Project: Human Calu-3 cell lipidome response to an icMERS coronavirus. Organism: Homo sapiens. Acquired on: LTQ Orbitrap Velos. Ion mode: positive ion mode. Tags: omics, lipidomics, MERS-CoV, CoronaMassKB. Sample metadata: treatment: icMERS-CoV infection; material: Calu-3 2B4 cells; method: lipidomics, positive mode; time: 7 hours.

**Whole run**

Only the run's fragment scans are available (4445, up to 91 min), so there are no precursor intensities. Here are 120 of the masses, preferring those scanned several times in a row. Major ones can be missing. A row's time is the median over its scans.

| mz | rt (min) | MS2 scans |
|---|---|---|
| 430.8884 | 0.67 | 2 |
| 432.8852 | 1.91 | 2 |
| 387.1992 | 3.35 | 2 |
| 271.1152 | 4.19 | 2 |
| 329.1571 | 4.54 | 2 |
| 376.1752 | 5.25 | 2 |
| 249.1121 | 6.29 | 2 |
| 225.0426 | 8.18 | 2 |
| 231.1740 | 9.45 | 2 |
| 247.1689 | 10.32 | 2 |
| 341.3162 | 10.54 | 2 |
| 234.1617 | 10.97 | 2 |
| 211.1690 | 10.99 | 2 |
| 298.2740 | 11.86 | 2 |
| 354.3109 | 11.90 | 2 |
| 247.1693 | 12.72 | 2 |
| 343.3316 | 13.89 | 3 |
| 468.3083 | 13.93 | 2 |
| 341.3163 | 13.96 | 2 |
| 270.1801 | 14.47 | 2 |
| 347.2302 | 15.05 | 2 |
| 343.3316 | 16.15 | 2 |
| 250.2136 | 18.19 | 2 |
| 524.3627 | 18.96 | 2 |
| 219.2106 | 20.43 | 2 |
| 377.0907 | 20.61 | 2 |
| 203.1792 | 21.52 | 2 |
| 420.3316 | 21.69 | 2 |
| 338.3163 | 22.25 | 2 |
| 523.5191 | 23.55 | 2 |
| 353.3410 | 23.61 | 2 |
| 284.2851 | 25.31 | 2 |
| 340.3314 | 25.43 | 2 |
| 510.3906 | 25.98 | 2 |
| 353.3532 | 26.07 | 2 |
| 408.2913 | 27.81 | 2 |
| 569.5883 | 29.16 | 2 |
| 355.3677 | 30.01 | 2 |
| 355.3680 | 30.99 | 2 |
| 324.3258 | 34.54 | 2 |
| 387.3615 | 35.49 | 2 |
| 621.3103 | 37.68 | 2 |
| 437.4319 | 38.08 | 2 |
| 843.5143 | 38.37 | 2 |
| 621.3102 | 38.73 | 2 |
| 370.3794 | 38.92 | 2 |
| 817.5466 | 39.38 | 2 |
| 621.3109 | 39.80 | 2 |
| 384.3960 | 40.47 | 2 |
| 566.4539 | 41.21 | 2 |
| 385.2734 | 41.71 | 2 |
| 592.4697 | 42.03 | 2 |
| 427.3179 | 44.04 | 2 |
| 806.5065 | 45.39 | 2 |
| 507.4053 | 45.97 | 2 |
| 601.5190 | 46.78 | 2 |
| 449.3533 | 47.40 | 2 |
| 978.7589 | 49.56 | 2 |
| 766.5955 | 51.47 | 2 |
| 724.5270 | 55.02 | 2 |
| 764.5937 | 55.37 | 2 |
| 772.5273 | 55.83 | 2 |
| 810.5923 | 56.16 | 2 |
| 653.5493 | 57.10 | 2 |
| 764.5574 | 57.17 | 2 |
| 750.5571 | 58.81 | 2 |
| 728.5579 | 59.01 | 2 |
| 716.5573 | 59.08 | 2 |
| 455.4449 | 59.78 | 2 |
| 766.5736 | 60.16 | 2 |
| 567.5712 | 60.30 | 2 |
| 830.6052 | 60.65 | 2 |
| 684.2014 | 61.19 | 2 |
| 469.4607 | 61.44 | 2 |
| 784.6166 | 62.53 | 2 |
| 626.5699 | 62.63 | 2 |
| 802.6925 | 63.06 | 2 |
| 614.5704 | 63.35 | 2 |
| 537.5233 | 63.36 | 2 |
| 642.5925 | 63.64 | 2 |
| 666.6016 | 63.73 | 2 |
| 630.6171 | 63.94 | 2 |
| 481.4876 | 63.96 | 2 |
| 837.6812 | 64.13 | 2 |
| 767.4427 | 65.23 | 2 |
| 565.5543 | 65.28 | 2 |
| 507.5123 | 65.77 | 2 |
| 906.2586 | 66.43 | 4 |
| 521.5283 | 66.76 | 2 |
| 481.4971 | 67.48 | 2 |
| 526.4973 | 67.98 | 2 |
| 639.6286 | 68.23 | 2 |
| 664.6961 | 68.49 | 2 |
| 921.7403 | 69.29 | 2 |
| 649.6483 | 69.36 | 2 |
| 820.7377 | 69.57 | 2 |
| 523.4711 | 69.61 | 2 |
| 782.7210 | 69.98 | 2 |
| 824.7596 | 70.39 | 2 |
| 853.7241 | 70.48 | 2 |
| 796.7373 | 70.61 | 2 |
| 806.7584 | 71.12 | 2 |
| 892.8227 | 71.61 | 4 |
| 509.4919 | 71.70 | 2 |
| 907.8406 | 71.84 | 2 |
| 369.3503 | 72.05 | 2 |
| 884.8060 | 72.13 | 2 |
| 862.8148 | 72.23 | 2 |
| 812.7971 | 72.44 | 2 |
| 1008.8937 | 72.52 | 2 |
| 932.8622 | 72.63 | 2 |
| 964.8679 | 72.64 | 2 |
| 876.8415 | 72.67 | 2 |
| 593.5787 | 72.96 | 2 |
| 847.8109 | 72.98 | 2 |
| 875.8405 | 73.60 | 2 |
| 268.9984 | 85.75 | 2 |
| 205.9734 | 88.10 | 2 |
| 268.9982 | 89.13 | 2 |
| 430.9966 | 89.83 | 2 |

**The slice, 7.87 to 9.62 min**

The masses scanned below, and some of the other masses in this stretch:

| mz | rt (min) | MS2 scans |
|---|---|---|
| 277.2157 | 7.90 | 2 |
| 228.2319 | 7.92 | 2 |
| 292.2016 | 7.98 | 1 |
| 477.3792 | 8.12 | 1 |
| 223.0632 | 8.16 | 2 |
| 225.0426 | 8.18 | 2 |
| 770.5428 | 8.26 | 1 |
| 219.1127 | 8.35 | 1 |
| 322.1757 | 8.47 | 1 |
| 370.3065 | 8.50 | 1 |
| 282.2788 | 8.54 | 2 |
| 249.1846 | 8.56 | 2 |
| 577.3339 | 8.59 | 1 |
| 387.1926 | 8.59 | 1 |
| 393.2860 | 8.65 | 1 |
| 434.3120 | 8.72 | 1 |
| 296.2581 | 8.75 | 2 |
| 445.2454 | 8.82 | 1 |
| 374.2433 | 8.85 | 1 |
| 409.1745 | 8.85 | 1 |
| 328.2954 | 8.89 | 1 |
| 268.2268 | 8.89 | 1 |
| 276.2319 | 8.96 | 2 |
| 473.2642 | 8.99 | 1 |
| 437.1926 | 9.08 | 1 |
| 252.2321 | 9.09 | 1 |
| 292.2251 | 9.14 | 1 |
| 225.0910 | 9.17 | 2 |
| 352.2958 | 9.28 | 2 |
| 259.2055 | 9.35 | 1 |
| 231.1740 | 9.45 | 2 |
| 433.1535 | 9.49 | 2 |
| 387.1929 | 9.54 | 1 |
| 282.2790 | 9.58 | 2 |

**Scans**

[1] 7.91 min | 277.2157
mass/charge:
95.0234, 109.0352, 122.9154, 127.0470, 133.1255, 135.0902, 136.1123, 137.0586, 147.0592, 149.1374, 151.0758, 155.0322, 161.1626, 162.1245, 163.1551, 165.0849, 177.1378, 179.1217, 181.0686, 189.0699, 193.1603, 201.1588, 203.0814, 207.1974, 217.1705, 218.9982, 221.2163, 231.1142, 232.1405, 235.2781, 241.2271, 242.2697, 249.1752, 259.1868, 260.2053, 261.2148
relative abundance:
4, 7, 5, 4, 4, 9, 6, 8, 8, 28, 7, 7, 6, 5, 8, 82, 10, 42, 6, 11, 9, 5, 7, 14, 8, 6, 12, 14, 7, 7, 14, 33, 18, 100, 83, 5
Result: Composition C18H29O2+; not identified further. A better scan would help confirm this. Some main peaks are unassigned, so the spectrum may be mixed.

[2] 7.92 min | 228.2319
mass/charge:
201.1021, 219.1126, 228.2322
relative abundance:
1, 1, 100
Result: Ion formula probably C14H30NO+. A better scan would help confirm this.

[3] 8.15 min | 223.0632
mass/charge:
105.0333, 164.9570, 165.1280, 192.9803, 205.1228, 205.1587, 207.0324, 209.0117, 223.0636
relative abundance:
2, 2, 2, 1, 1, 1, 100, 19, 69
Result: Reads as siloxane background ion. Estimated probability 0.95.

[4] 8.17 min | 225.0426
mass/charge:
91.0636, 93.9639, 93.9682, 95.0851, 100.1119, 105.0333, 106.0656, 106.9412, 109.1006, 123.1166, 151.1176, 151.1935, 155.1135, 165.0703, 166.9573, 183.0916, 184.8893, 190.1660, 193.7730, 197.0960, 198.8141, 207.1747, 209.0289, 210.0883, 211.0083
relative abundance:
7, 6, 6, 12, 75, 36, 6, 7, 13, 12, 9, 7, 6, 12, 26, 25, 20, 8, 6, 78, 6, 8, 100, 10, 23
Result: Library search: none. Formula: undetermined. Fragments with one fitting formula: 106.0656 C7H8N+.

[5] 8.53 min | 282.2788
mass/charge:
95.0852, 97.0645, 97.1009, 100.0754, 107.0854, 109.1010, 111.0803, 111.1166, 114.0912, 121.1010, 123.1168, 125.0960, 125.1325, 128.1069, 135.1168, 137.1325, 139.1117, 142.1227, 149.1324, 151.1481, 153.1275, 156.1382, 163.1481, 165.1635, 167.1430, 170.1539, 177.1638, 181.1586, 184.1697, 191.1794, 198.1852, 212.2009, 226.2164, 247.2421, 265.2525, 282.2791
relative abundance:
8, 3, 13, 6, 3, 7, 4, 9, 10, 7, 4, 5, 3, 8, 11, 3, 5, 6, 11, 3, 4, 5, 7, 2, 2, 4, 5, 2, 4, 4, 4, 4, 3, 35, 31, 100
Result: A weak lead: FA 18:1 amide, C18H35NO, [M+H]+. Estimated probability 0.61.
Assigned peaks:
  282.2791: C18H36NO+ (precursor)
  265.2525: C18H33O+ (NH3 lost)
  247.2421: C18H31+ (H2O + NH3 lost)
  226.2164: C14H28NO+ (C4H8 lost)
  212.2009: C13H26NO+ (C5H10 lost)
  198.1852: C12H24NO+ (C6H12 lost)
  184.1697: C11H22NO+ (C7H14 lost)
  181.1586: C12H21O+
  170.1539: C10H20NO+
  167.1430: C11H19O+
  165.1635: C12H21+
  156.1382: C9H18NO+
  153.1275: C10H17O+
  151.1481: C11H19+
  149.1324: C11H17+
  142.1227: C8H16NO+
  139.1117: C9H15O+
  137.1325: C10H17+
  135.1168: C10H15+
  128.1069: C7H14NO+
  125.1325: C9H17+
  125.0960: C8H13O+
  123.1168: C9H15+
  121.1010: C9H13+
  114.0912: C6H12NO+
  111.1166: C8H15+
  111.0803: C7H11O+
  109.1010: C8H13+
  107.0854: C8H11+
  100.0754: C5H10NO+
  97.1009: C7H13+
  97.0645: C6H9O+
  95.0852: C7H11+

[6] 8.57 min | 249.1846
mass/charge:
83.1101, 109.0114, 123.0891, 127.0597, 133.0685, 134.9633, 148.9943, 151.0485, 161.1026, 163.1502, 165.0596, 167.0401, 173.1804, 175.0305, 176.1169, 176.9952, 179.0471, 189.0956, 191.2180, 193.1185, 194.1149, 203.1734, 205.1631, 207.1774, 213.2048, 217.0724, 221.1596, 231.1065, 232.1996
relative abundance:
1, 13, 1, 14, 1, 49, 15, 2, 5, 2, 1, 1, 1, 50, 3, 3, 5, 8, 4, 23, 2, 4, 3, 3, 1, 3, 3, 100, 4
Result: Composition C16H25O2+; not identified further. A better scan would help confirm this. Some main peaks are unassigned, so the spectrum may be mixed.

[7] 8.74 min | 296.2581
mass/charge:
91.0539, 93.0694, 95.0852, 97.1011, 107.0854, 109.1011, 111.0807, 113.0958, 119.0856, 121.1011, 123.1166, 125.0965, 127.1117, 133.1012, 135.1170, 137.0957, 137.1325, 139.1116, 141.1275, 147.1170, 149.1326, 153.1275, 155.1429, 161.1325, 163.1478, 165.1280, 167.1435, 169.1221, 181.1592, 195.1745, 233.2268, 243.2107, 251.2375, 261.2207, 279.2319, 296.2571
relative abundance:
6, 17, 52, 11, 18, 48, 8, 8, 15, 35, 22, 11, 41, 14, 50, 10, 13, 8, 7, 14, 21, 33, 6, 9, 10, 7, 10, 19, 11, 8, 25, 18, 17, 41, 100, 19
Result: Composition C18H34NO2+; not identified further. Estimated probability 1.00.
Assigned peaks:
  296.2571: C18H34NO2+ (precursor)
  279.2319: C18H31O2+ (NH3 lost)
  261.2207: C18H29O+ (H2O + NH3 lost)
  251.2375: C17H31O+ (CH3NO lost)
  243.2107: C18H27+ (2 H2O + NH3 lost)
  233.2268: C17H29+ (CH5NO2 lost)
  195.1745: C13H23O+
  181.1592: C12H21O+
  169.1221: C10H17O2+
  167.1435: C11H19O+
  165.1280: C11H17O+
  163.1478: C12H19+
  161.1325: C12H17+
  155.1429: C10H19O+
  153.1275: C10H17O+
  149.1326: C11H17+
  147.1170: C11H15+
  141.1275: C9H17O+
  139.1116: C9H15O+
  137.1325: C10H17+
  137.0957: C9H13O+
  135.1170: C10H15+
  133.1012: C10H13+
  127.1117: C8H15O+
  125.0965: C8H13O+
  123.1166: C9H15+
  121.1011: C9H13+
  119.0856: C9H11+
  113.0958: C7H13O+
  111.0807: C7H11O+
  109.1011: C8H13+
  107.0854: C8H11+
  97.1011: C7H13+
  95.0852: C7H11+
  93.0694: C7H9+
  91.0539: C7H7+

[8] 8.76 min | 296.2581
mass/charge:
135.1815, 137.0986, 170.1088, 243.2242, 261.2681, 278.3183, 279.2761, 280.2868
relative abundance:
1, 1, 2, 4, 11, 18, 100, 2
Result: Ion formula probably C18H34NO2+. This ion alone may not settle the call. Some main peaks are unassigned, so the spectrum may be mixed.

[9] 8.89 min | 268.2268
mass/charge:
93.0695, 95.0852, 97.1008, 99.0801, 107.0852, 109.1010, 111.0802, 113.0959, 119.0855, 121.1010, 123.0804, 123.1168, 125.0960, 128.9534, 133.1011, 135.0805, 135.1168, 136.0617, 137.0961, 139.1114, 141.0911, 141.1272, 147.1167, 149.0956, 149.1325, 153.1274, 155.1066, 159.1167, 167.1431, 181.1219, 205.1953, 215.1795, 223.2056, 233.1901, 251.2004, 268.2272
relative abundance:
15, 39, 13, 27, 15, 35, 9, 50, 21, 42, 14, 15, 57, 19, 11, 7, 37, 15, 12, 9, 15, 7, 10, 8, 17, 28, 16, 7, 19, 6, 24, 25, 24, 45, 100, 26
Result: Composition C16H30NO2+; not identified further. Estimated probability 0.99.
Assigned peaks:
  268.2272: C16H30NO2+ (precursor)
  251.2004: C16H27O2+ (NH3 lost)
  233.1901: C16H25O+ (H2O + NH3 lost)
  223.2056: C15H27O+ (CH3NO lost)
  215.1795: C16H23+ (2 H2O + NH3 lost)
  205.1953: C15H25+ (CH5NO2 lost)
  181.1219: C11H17O2+ (C5H13N lost)
  167.1431: C11H19O+
  155.1066: C9H15O2+
  153.1274: C10H17O+
  149.1325: C11H17+
  147.1167: C11H15+
  141.1272: C9H17O+
  141.0911: C8H13O2+
  139.1114: C9H15O+
  137.0961: C9H13O+
  135.1168: C10H15+
  135.0805: C9H11O+
  133.1011: C10H13+
  125.0960: C8H13O+
  123.1168: C9H15+
  123.0804: C8H11O+
  121.1010: C9H13+
  119.0855: C9H11+
  113.0959: C7H13O+
  111.0802: C7H11O+
  109.1010: C8H13+
  107.0852: C8H11+
  99.0801: C6H11O+
  97.1008: C7H13+
  95.0852: C7H11+
  93.0695: C7H9+

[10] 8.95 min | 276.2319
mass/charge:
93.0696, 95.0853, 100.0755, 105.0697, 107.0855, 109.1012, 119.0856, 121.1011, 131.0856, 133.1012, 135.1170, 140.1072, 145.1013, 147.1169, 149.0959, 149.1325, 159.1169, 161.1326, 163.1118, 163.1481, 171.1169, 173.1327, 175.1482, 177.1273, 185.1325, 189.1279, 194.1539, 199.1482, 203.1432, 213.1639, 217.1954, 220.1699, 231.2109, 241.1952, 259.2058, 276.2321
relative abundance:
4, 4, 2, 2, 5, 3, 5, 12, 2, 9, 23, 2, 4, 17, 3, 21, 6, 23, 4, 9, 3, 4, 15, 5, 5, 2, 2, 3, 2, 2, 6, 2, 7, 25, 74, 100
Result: Composition C18H30NO+; not identified further. Estimated probability 0.98.
Assigned peaks:
  276.2321: C18H30NO+ (precursor)
  259.2058: C18H27O+ (NH3 lost)
  241.1952: C18H25+ (H2O + NH3 lost)
  231.2109: C17H27+ (CH3NO lost)
  217.1954: C16H25+ (C2H5NO lost)
  199.1482: C15H19+
  177.1273: C12H17O+ (C6H13N lost)
  175.1482: C13H19+
  173.1327: C13H17+
  163.1481: C12H19+
  163.1118: C11H15O+
  161.1326: C12H17+
  159.1169: C12H15+
  149.1325: C11H17+
  147.1169: C11H15+
  145.1013: C11H13+
  135.1170: C10H15+
  133.1012: C10H13+
  121.1011: C9H13+
  119.0856: C9H11+
  109.1012: C8H13+
  107.0855: C8H11+
  95.0853: C7H11+
  93.0696: C7H9+

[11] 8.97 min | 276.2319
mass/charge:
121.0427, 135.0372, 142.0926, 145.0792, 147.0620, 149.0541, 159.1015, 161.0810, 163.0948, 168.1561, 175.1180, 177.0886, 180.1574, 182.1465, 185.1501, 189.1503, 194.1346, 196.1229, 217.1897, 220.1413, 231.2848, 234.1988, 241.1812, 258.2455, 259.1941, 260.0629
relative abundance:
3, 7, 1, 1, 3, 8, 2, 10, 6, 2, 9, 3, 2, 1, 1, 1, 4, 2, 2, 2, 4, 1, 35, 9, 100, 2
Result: Composition C18H30NO+; not identified further. A better scan would help confirm this.

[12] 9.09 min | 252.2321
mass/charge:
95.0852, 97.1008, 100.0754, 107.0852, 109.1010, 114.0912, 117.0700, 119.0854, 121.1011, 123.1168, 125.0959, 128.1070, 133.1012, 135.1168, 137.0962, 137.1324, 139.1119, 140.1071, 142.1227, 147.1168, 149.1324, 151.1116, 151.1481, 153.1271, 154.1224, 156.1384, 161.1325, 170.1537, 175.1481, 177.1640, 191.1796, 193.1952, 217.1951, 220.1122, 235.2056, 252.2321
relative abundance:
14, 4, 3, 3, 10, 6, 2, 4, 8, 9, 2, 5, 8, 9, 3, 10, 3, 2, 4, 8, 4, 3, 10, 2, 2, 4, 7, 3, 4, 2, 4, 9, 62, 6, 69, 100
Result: Composition C16H30NO+; not identified further. Estimated probability 0.98. Likely class: Fatty Acyls.
Assigned peaks:
  252.2321: C16H30NO+ (precursor)
  235.2056: C16H27O+ (NH3 lost)
  217.1951: C16H25+ (H2O + NH3 lost)
  193.1952: C14H25+ (C2H5NO lost)
  191.1796: C14H23+ (C2H7NO lost)
  175.1481: C13H19+
  170.1537: C10H20NO+ (C6H10 lost)
  156.1384: C9H18NO+ (C7H12 lost)
  151.1481: C11H19+
  151.1116: C10H15O+
  149.1324: C11H17+
  142.1227: C8H16NO+
  139.1119: C9H15O+
  137.1324: C10H17+
  135.1168: C10H15+
  133.1012: C10H13+
  128.1070: C7H14NO+
  123.1168: C9H15+
  121.1011: C9H13+
  119.0854: C9H11+
  114.0912: C6H12NO+
  109.1010: C8H13+
  100.0754: C5H10NO+
  97.1008: C7H13+
  95.0852: C7H11+

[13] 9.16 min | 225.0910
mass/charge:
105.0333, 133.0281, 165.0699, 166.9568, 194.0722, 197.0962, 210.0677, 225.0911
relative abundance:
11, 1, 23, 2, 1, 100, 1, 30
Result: Tentatively methyl 2-hydroxy-2,2-diphenylacetate, COC(=O)C(O)(c1ccccc1)c1ccccc1 (C15H14O3, [M+H-H2O]+). Estimated probability 0.69.
Assigned peaks:
  225.0911: C15H13O2+ (precursor)
  197.0962: C14H13O+ (CO lost)
  165.0699: C13H9+ (C2H4O2 lost)
  105.0333: C7H5O+
Chance of each structure for C15H14O3 [M+H-H2O]+:
  methyl 2-hydroxy-2,2-diphenylacetate, COC(=O)C(O)(c1ccccc1)c1ccccc1: 0.69
  other: 0.31

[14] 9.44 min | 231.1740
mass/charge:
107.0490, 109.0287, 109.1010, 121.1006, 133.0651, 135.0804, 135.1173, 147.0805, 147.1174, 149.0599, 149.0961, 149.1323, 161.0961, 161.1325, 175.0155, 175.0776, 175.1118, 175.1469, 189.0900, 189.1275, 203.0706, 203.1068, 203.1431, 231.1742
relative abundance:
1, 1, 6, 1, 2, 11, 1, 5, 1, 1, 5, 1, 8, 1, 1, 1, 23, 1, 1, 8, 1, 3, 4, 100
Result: Composition C16H23O+; not identified further. Estimated probability 0.99.
Assigned peaks:
  231.1742: C16H23O+ (precursor)
  203.1431: C14H19O+ (C2H4 lost)
  189.1275: C13H17O+ (C3H6 lost)
  175.1118: C12H15O+ (C4H8 lost)
  161.1325: C12H17+ (C4H6O lost)
  161.0961: C11H13O+ (C5H10 lost)
  149.0961: C10H13O+ (C6H10 lost)
  147.0805: C10H11O+ (C6H12 lost)
  135.0804: C9H11O+ (C7H12 lost)
  133.0651: C9H9O+ (C7H14 lost)
  109.1010: C8H13+

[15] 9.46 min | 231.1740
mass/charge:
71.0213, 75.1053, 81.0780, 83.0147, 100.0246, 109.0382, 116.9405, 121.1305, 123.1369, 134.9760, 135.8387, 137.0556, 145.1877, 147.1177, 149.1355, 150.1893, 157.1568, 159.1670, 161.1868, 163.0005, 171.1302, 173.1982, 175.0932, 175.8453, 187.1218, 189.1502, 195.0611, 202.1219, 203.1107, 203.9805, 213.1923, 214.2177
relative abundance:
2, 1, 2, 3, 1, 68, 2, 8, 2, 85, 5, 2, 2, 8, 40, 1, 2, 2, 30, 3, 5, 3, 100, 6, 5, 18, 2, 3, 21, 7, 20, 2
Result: Composition C16H23O+; not identified further. A better scan would help confirm this. Some main peaks are unassigned, so the spectrum may be mixed.

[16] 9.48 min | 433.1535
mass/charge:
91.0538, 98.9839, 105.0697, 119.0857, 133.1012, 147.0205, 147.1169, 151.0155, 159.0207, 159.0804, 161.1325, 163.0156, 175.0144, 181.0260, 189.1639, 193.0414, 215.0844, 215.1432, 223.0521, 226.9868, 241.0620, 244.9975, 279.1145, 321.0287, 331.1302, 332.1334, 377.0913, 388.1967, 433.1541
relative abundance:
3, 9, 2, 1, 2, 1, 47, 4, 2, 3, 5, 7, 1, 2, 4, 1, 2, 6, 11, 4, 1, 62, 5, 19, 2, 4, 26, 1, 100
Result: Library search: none. Ranked ion formulas (unconfirmed): C24H27NaO4P+ 0.13. Precursor loses C4H8 to 377.0913. Fragments with one fitting formula: 161.1325 C12H17+, 147.1169 C11H15+, 91.0538 C7H7+.

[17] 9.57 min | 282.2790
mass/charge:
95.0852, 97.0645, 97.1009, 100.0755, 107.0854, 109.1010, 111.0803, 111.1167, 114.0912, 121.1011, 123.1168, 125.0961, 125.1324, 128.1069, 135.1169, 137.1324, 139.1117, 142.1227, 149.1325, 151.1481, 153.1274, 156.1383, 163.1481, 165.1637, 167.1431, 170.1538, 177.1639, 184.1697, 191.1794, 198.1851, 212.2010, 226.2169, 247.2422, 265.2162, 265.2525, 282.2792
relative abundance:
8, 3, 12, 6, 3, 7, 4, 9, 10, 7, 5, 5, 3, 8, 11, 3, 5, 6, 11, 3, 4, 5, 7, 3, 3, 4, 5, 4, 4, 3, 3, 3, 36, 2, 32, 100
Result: A weak lead: FA 18:1 amide, C18H35NO, [M+H]+. Estimated probability 0.61.
Assigned peaks:
  282.2792: C18H36NO+ (precursor)
  265.2525: C18H33O+ (NH3 lost)
  247.2422: C18H31+ (H2O + NH3 lost)
  226.2169: C14H28NO+ (C4H8 lost)
  212.2010: C13H26NO+ (C5H10 lost)
  198.1851: C12H24NO+ (C6H12 lost)
  184.1697: C11H22NO+ (C7H14 lost)
  170.1538: C10H20NO+
  167.1431: C11H19O+
  165.1637: C12H21+
  156.1383: C9H18NO+
  153.1274: C10H17O+
  151.1481: C11H19+
  149.1325: C11H17+
  142.1227: C8H16NO+
  139.1117: C9H15O+
  137.1324: C10H17+
  135.1169: C10H15+
  128.1069: C7H14NO+
  125.1324: C9H17+
  125.0961: C8H13O+
  123.1168: C9H15+
  121.1011: C9H13+
  114.0912: C6H12NO+
  111.1167: C8H15+
  111.0803: C7H11O+
  109.1010: C8H13+
  107.0854: C8H11+
  100.0755: C5H10NO+
  97.1009: C7H13+
  97.0645: C6H9O+
  95.0852: C7H11+

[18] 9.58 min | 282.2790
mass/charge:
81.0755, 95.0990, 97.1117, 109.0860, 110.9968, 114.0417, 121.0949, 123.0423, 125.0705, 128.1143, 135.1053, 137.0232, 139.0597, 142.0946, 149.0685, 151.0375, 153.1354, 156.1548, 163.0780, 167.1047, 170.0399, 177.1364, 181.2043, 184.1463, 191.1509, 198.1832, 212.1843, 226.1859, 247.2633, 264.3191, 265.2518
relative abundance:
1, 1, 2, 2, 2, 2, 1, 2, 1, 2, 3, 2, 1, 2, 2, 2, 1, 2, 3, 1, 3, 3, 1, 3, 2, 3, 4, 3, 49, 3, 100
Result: Composition C18H36NO+; not identified further. Estimated probability 0.95.
Assigned peaks:
  265.2518: C18H33O+ (NH3 lost)

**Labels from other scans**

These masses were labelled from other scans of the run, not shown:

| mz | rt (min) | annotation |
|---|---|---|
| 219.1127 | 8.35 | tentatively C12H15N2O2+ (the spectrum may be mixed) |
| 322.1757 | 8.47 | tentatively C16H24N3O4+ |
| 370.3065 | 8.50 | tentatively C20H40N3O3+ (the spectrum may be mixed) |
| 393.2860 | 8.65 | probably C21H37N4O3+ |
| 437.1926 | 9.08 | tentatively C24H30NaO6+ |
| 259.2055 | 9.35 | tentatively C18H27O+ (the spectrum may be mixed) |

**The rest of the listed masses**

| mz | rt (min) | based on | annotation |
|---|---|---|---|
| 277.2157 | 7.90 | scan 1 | probably C18H29O2+ (the spectrum may be mixed) |
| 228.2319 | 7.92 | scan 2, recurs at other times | tentatively C14H30NO+ (perhaps background, or a peak's tail) |
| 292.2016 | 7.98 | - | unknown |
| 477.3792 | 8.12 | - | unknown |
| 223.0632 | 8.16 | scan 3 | probably a siloxane background ion |
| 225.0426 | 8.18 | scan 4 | unknown |
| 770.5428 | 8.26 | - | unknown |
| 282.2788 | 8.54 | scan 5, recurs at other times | tentatively FA 18:1 amide, C18H35NO [M+H]+, usually a lab contaminant (perhaps background, or a peak's tail) |
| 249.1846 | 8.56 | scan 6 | probably C16H25O2+ (the spectrum may be mixed) |
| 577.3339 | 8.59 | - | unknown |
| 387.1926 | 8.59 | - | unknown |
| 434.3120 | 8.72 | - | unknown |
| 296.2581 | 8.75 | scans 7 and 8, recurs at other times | C18H34NO2+ (perhaps background, or a peak's tail) |
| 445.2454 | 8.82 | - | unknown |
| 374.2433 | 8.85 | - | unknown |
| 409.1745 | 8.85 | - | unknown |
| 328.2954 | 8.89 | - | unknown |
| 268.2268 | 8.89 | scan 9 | C16H30NO2+ |
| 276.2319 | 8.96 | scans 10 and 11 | C18H30NO+ |
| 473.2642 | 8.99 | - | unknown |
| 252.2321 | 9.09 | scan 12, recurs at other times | C16H30NO+ (perhaps background, or a peak's tail) |
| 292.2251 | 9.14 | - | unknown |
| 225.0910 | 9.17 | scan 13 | tentatively methyl 2-hydroxy-2,2-diphenylacetate, C15H14O3 [M+H-H2O]+ |
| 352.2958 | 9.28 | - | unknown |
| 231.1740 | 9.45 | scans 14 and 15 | C16H23O+ |
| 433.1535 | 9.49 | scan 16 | unknown |
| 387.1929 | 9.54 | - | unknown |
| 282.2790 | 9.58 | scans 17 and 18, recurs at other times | tentatively FA 18:1 amide, C18H35NO [M+H]+, usually a lab contaminant (perhaps background, or a peak's tail) |